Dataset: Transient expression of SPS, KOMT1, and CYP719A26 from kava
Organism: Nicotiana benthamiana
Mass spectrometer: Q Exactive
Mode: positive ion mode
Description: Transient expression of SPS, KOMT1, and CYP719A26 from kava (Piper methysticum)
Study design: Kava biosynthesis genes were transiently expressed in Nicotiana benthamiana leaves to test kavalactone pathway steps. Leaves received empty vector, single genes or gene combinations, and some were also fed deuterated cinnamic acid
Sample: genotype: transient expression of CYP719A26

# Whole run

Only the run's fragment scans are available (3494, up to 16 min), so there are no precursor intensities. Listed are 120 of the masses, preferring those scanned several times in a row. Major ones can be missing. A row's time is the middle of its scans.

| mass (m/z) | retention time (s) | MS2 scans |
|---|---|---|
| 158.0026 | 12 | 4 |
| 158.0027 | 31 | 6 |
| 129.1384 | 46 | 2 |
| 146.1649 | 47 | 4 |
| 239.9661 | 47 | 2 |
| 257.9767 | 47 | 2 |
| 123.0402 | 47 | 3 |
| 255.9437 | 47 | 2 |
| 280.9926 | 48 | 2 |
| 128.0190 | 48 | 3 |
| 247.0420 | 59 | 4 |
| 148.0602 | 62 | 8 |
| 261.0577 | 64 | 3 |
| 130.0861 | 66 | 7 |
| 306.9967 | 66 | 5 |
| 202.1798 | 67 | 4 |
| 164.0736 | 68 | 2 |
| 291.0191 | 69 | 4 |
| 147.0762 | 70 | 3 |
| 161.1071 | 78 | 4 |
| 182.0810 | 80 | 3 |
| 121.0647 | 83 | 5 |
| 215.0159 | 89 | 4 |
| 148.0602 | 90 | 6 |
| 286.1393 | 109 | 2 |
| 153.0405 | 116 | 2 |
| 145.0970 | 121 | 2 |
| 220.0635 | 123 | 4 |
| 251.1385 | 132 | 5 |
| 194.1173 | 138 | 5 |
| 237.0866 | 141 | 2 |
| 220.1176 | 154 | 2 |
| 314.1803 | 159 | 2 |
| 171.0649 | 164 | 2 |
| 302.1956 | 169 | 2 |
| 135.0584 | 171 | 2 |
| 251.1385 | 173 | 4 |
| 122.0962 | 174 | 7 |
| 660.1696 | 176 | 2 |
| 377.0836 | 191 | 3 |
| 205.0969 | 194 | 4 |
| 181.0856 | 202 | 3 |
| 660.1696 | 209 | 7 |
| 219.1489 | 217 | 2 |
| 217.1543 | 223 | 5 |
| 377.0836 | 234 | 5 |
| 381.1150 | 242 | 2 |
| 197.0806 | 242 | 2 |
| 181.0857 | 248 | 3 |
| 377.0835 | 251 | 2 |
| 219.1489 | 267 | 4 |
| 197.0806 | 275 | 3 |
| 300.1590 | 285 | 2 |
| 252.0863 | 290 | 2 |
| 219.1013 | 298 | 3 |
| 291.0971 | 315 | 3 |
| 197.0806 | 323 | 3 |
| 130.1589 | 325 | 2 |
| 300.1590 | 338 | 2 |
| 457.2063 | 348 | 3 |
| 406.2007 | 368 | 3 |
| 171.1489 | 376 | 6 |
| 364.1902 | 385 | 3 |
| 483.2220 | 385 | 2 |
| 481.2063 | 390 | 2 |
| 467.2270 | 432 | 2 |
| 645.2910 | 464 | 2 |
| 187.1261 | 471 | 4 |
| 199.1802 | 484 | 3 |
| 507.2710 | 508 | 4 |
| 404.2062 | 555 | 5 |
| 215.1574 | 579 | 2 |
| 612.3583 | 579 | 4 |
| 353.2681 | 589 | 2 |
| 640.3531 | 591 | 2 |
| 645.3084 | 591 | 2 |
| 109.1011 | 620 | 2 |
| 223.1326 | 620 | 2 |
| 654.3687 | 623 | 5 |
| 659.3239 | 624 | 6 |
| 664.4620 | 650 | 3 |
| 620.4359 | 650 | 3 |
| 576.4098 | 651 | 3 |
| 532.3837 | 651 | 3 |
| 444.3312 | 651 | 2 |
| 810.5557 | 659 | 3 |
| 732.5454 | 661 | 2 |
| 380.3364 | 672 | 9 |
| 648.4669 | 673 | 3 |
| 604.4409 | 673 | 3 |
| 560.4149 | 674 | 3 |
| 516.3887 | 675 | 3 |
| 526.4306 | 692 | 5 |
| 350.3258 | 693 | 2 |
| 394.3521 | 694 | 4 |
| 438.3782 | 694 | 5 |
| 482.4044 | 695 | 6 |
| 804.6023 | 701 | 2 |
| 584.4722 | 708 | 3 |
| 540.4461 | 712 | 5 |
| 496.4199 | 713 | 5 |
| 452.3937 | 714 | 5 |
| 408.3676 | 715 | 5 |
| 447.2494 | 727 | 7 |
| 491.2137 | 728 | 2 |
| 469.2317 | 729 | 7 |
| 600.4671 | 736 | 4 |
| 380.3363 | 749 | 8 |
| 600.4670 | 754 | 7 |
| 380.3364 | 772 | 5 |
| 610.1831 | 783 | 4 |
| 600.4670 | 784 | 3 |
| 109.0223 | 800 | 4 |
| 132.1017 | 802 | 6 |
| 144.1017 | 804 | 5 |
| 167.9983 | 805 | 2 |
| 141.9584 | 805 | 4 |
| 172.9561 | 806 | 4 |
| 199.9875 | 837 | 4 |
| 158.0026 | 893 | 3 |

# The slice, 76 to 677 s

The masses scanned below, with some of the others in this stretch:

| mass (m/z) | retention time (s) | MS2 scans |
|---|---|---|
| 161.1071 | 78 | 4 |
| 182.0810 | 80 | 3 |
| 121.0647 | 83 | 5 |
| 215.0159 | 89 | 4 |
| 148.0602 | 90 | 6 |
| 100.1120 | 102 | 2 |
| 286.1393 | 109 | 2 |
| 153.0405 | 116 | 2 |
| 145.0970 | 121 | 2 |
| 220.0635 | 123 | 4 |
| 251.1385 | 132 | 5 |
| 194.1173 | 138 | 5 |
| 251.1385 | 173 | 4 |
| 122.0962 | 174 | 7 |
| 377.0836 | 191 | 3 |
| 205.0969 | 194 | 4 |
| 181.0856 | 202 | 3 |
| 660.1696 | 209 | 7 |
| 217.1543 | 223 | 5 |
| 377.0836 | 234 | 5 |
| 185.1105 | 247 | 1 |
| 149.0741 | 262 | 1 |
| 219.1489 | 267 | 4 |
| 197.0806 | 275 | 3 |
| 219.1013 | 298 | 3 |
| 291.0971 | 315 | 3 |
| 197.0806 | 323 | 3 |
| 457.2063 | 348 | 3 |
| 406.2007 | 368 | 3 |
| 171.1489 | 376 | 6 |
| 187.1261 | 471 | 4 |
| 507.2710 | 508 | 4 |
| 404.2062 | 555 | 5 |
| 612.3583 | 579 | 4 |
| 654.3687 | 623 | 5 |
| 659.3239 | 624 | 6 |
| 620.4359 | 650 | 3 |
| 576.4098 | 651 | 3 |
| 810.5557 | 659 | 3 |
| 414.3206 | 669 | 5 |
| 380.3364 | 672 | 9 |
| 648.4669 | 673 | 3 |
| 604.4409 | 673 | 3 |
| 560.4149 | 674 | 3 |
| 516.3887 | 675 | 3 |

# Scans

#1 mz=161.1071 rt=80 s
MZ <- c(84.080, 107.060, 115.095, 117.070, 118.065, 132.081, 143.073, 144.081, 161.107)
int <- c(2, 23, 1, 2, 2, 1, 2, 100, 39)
C10H12N2, seen as [M+H]+. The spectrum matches Anatabine, C1=CCC(c2cccnc2)NC1 (MSI level 2).
Assigned peaks:
- 107.060 C6H7N2+
- 117.070 C9H9+
- 118.065 C8H8N+
- 132.081 C9H10N+
- 144.081 C10H10N+
- 161.107 precursor

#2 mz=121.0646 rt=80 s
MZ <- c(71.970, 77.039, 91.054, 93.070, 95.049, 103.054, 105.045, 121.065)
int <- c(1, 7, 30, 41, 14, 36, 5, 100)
Ion formula C8H9O+; adduct and structure open. (p = 1.00).
Assigned peaks:
- 77.039 C6H5+
- 91.054 C7H7+
- 93.070 C7H9+
- 95.049 C6H7O+
- 103.054 C8H7+
- 121.065 precursor

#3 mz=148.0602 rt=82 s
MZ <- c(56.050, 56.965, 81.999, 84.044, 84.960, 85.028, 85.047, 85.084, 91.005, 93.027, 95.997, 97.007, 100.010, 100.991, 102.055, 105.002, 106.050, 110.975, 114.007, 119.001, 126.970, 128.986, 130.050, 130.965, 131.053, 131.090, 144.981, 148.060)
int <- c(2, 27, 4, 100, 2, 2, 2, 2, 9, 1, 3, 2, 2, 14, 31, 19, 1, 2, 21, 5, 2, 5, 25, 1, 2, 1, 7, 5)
[M+H]+ of C5H9NO4: glutamic acid, NC(CCC(=O)O)C(=O)O. (p = 0.92). Class: Carboxylic acids and derivatives.
Possible structures for C5H9NO4 [M+H]+ (probability):
- 0.92 glutamic acid, NC(CCC(=O)O)C(=O)O
- 0.08 none of these
Assigned peaks:
- 84.044 C4H6NO+
- 102.055 C4H8NO2+
- 130.050 C5H8NO3+
- 148.060 precursor

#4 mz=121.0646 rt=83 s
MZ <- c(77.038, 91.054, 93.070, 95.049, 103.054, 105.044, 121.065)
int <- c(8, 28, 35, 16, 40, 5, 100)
Ion formula C8H9O+; adduct and structure open. (p = 1.00).
Assigned peaks:
- 77.038 C6H5+
- 91.054 C7H7+
- 93.070 C7H9+
- 95.049 C6H7O+
- 103.054 C8H7+
- 121.065 precursor

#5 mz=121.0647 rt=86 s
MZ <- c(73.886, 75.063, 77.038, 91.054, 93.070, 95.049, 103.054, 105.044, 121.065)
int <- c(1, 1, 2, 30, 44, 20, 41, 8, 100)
Ion formula C8H9O+; adduct and structure open. (p = 1.00).
Assigned peaks:
- 91.054 C7H7+
- 93.070 C7H9+
- 95.049 C6H7O+
- 103.054 C8H7+
- 121.065 precursor

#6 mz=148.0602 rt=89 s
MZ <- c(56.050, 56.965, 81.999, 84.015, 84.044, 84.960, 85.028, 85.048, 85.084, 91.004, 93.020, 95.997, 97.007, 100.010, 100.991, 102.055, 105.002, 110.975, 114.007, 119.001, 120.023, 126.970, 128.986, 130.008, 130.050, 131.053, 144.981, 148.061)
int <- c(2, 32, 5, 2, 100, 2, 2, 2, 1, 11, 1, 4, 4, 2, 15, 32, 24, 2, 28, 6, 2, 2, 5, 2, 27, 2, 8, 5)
[M+H]+ of C5H9NO4: glutamic acid, NC(CCC(=O)O)C(=O)O. (p = 0.92). Class: Carboxylic acids and derivatives.
Possible structures for C5H9NO4 [M+H]+ (probability):
- 0.92 glutamic acid, NC(CCC(=O)O)C(=O)O
- 0.08 none of these
Assigned peaks:
- 84.044 C4H6NO+
- 102.055 C4H8NO2+
- 130.050 C5H8NO3+
- 148.061 precursor

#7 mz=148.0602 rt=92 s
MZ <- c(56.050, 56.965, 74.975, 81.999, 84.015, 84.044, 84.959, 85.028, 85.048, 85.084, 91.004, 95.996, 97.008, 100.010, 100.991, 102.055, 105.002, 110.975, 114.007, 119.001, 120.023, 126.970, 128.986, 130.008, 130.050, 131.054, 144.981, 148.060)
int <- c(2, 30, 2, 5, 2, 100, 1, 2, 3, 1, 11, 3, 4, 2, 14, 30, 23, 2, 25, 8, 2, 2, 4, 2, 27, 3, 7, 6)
[M+H]+ of C5H9NO4: glutamic acid, NC(CCC(=O)O)C(=O)O. (p = 0.92). Class: Carboxylic acids and derivatives.
Possible structures for C5H9NO4 [M+H]+ (probability):
- 0.92 glutamic acid, NC(CCC(=O)O)C(=O)O
- 0.08 none of these
Assigned peaks:
- 84.044 C4H6NO+
- 102.055 C4H8NO2+
- 130.050 C5H8NO3+
- 148.060 precursor

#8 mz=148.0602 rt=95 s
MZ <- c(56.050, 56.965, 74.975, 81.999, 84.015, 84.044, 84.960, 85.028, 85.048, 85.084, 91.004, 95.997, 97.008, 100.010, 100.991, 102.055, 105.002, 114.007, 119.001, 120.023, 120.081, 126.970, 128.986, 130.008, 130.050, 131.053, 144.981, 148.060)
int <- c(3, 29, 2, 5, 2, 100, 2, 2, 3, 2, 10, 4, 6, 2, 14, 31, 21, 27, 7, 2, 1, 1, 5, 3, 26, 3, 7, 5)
[M+H]+ of C5H9NO4: glutamic acid, NC(CCC(=O)O)C(=O)O. (p = 0.92).
Possible structures for C5H9NO4 [M+H]+ (probability):
- 0.92 glutamic acid, NC(CCC(=O)O)C(=O)O
- 0.08 none of these
Assigned peaks:
- 84.044 C4H6NO+
- 102.055 C4H8NO2+
- 130.050 C5H8NO3+
- 148.060 precursor

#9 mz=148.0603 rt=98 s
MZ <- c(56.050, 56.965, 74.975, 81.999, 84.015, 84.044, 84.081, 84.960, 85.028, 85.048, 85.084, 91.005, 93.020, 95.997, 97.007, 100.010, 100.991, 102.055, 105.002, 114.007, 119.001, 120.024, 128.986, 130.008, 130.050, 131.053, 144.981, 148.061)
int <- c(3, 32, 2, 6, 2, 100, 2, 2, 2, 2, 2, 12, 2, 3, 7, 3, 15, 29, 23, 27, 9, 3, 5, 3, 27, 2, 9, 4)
[M+H]+ of C5H9NO4: glutamic acid, NC(CCC(=O)O)C(=O)O. (p = 0.91). Class: Carboxylic acids and derivatives.
Possible structures for C5H9NO4 [M+H]+ (probability):
- 0.91 glutamic acid, NC(CCC(=O)O)C(=O)O
- 0.09 none of these
Assigned peaks:
- 84.044 C4H6NO+
- 102.055 C4H8NO2+
- 130.050 C5H8NO3+
- 148.061 precursor

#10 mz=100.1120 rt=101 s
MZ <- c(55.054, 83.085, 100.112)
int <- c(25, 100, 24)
Ion formula C6H14N+; adduct and structure open. (p = 1.00). Class: Organonitrogen compounds.
Assigned peaks:
- 55.054 C4H7+
- 83.085 C6H11+
- 100.112 precursor

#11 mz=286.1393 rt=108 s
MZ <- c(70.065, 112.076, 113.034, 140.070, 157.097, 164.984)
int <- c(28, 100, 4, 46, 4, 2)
C12H20N3O5+; most likely C12H19N3O5 as [M+H]+. No structure assigned. (p = 1.00). Class: Carboxylic acids and derivatives.
Possible structures for C12H19N3O5 [M+H]+ (probability):
- 0.15 CC(=O)N1CCCC1C(=O)NC(CCC(N)=O)C(=O)O (in silico)
- 0.85 none of these
Assigned peaks:
- 70.065 C4H8N+
- 112.076 C6H10NO+
- 113.034 C4H5N2O2+
- 140.070 C7H10NO2+
- 157.097 C7H13N2O2+

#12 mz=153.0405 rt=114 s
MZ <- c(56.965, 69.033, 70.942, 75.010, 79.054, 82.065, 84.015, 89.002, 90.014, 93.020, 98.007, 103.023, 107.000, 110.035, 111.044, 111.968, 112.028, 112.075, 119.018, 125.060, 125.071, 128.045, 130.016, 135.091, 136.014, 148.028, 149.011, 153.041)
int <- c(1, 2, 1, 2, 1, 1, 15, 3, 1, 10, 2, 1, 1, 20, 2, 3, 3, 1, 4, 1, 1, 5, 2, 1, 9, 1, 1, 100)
Tentatively Oxypurinol, O=c1nc2[nH][nH]cc-2c(=O)[nH]1 (C5H4N4O2, [M+H]+).

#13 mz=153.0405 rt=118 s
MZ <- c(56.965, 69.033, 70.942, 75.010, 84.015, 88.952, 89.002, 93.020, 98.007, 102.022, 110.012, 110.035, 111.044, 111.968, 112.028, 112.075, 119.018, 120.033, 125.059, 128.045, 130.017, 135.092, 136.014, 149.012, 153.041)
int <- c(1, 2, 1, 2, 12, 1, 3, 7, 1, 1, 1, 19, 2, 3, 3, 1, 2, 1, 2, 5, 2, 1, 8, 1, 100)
C5H5N4O2+; most likely C5H4N4O2 as [M+H]+. No structure assigned. (p = 0.92).
Possible structures for C5H4N4O2 [M+H]+ (probability):
- 0.33 Oxypurinol, O=c1nc2[nH][nH]cc-2c(=O)[nH]1
- 0.04 3a,7-dihydropyrazolo[3,4-d]pyrimidine-4,6-dione, O=C1NC(=O)C2C=NN=C2N1
- 0.63 none of these
Assigned peaks:
- 110.035 C4H4N3O+
- 153.041 precursor

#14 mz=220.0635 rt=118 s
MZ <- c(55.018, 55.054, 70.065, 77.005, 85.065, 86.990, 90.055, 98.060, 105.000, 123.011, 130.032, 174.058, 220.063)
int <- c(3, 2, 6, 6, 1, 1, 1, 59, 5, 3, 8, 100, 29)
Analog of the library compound (CC12CCC(=O)N1C(C(=O)O)CS2); mass difference +18.0106, +H2O. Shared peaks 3, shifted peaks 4. That gives C8H14NO4S+. Likely change: water added: a hydrated form, or a less dehydrated ion of the same compound. Treat the relationship as a lead only.
Assigned peaks:
- 55.054 C4H7+
- 70.065 C4H8N+
- 77.005 C2H5OS+
- 86.990 C3H3OS+
- 98.060 C5H8NO+
- 105.000 C3H5O2S+
- 123.011 C3H7O3S+
- 174.058 C7H12NO2S+
- 220.063 precursor

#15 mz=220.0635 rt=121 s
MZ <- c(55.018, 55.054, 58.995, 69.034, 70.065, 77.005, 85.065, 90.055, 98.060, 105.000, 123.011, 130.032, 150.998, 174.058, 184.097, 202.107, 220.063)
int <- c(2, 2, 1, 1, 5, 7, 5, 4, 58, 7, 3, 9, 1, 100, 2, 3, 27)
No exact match. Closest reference: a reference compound, CC12CCC(=O)N1C(C(=O)O)CS2 ([M+H]+ 202.0532), shifted by +18.0106 (+H2O). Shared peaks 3, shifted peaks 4. Ion formula C8H14NO4S+. The scaffold is a hypothesis.
Assigned peaks:
- 55.054 C4H7+
- 58.995 C2H3S+
- 70.065 C4H8N+
- 77.005 C2H5OS+
- 98.060 C5H8NO+
- 105.000 C3H5O2S+
- 123.011 C3H7O3S+
- 174.058 C7H12NO2S+
- 220.063 precursor

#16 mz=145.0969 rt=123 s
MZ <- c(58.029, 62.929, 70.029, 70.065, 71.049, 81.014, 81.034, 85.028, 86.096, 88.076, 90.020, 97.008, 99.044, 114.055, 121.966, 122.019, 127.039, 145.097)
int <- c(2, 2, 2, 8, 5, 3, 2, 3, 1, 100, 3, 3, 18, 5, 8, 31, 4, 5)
C6H13N2O2+; most likely C6H12N2O2 as [M+H]+. No structure assigned. (p = 0.99).
Possible structures for C6H12N2O2 [M+H]+ (probability):
- 0.47 N-methylmorpholine-4-carboxamide, CNC(=O)N1CCOCC1
- 0.53 none of these
Assigned peaks:
- 70.065 C4H8N+
- 71.049 C4H7O+
- 88.076 C4H10NO+
- 99.044 C5H7O2+
- 114.055 C5H8NO2+
- 145.097 precursor

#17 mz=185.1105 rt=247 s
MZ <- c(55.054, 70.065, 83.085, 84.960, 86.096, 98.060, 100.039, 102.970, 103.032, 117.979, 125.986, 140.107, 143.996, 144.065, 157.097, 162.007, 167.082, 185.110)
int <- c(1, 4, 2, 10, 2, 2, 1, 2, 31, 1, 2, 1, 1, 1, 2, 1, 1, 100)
C9H17N2S+; most likely C9H16N2S as [M+H]+. No structure assigned. (p = 0.90).
Assigned peaks:
- 70.065 C4H8N+
- 83.085 C6H11+
- 86.096 C5H12N+
- 103.032 C3H7N2S+
- 185.110 precursor

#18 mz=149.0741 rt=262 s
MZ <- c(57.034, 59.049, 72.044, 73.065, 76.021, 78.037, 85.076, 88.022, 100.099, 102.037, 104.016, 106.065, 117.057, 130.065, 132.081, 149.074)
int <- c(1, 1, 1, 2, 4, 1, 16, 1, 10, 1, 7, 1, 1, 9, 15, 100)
Tentative composition C5H13N2OS+. The call may need more than this one scan. (p = 0.82).
Possible structures for C5H12N2OS [M+H]+ (probability):
- 0.45 3-amino-N-(2-sulfanylethyl)propanamide, NCCC(=O)NCCS
- 0.05 S-(2-aminoethyl) 3-aminopropanethioate, NCCSC(=O)CCN
- 0.50 none of these
Assigned peaks:
- 59.049 C3H7O+
- 72.044 C3H6NO+
- 73.065 C4H9O+
- 76.021 C2H6NS+
- 85.076 C4H9N2+
- 88.022 C3H6NS+
- 102.037 C4H8NS+
- 104.016 C3H6NOS+
- 149.074 precursor

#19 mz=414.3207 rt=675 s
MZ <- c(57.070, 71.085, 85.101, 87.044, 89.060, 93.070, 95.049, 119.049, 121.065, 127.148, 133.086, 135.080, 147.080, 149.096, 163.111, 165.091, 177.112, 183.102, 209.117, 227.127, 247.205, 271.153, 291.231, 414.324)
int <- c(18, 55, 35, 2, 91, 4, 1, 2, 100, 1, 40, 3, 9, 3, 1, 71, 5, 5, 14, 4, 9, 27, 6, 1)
[M+NH4]+ of C23H40O5; a weak lead is nonoxynol 4, CCCCCCCCCc1ccc(OCCOCCOCCOCCO)cc1 or something close to it. (p = 0.51).
Assigned peaks:
- 57.070 C4H9+
- 71.085 C5H11+
- 85.101 C6H13+
- 93.070 C7H9+
- 121.065 C8H9O+
- 147.080 C10H11O+
- 165.091 C10H13O2+
- 183.102 C10H15O3+
- 209.117 C12H17O3+
- 271.153 C14H23O5+
- 414.324 precursor

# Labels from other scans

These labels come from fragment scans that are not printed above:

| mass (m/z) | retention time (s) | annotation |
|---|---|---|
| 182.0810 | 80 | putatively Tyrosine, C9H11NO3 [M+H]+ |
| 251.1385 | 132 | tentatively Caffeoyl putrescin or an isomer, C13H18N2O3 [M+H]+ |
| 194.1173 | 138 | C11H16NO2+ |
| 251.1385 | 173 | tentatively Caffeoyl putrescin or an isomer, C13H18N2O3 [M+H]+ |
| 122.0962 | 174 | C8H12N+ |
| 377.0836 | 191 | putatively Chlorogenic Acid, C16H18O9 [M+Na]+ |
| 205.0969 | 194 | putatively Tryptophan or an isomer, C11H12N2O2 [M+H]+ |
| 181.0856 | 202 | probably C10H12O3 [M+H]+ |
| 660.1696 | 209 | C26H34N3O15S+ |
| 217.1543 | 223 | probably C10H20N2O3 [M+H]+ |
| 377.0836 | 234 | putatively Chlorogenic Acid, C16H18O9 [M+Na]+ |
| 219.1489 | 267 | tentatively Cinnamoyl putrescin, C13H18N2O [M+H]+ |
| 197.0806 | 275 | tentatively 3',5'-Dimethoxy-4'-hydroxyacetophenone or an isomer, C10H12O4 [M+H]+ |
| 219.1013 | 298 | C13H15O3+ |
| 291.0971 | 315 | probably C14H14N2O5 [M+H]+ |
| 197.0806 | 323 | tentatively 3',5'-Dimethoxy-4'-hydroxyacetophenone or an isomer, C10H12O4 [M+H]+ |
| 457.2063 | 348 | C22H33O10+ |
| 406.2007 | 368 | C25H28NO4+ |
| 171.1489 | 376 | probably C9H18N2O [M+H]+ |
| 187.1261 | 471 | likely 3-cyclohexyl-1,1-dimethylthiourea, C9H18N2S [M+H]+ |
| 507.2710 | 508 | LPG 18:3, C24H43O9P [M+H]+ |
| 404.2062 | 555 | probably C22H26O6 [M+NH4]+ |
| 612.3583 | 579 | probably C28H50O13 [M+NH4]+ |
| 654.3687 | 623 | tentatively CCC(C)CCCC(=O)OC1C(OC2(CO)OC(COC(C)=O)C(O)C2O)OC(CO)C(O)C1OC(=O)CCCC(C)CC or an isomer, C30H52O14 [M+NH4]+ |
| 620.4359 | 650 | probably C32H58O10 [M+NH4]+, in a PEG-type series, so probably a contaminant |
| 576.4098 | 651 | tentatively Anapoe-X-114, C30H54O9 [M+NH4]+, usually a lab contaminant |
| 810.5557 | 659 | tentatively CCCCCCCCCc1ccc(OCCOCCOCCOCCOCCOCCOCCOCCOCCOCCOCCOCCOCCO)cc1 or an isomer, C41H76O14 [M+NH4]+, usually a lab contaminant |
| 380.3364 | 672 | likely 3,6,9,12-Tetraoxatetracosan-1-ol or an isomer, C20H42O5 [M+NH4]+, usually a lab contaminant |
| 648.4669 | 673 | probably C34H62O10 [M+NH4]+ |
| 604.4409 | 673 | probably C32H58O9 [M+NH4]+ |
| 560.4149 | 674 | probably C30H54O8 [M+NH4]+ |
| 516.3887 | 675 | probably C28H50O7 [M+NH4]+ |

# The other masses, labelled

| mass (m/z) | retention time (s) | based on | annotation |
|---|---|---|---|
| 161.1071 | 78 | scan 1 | putatively Anatabine, C10H12N2 [M+H]+ |
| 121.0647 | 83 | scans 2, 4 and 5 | C8H9O+ |
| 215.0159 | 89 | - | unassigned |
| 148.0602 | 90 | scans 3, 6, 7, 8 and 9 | glutamic acid, C5H9NO4 [M+H]+ |
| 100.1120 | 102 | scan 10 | C6H14N+ |
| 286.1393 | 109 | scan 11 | probably C12H19N3O5 [M+H]+ |
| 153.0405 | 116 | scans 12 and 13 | tentatively Oxypurinol, C5H4N4O2 [M+H]+ |
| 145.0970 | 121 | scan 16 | probably C6H12N2O2 [M+H]+ |
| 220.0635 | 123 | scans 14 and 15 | C8H14NO4S+ |
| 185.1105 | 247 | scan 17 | probably C9H16N2S [M+H]+ |
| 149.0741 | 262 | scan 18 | tentatively C5H13N2OS+ |
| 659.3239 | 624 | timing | probably [M+Na]+ of the molecule that gives 654.3687 (C30H52O14) |
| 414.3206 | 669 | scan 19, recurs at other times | tentatively nonoxynol 4 or an isomer, C23H40O5 [M+NH4]+, usually a lab contaminant (perhaps background, or a peak's tail) |

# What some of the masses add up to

- At 623 s, 2 masses probably come from one molecule, tentatively CCC(C)CCCC(=O)OC1C(OC2(CO)OC(COC(C)=O)C(O)C2O)OC(CO)C(O)C1OC(=O)CCCC(C)CC or an isomer (C30H52O14): 654.3687 [M+NH4]+ and 659.3239 [M+Na]+.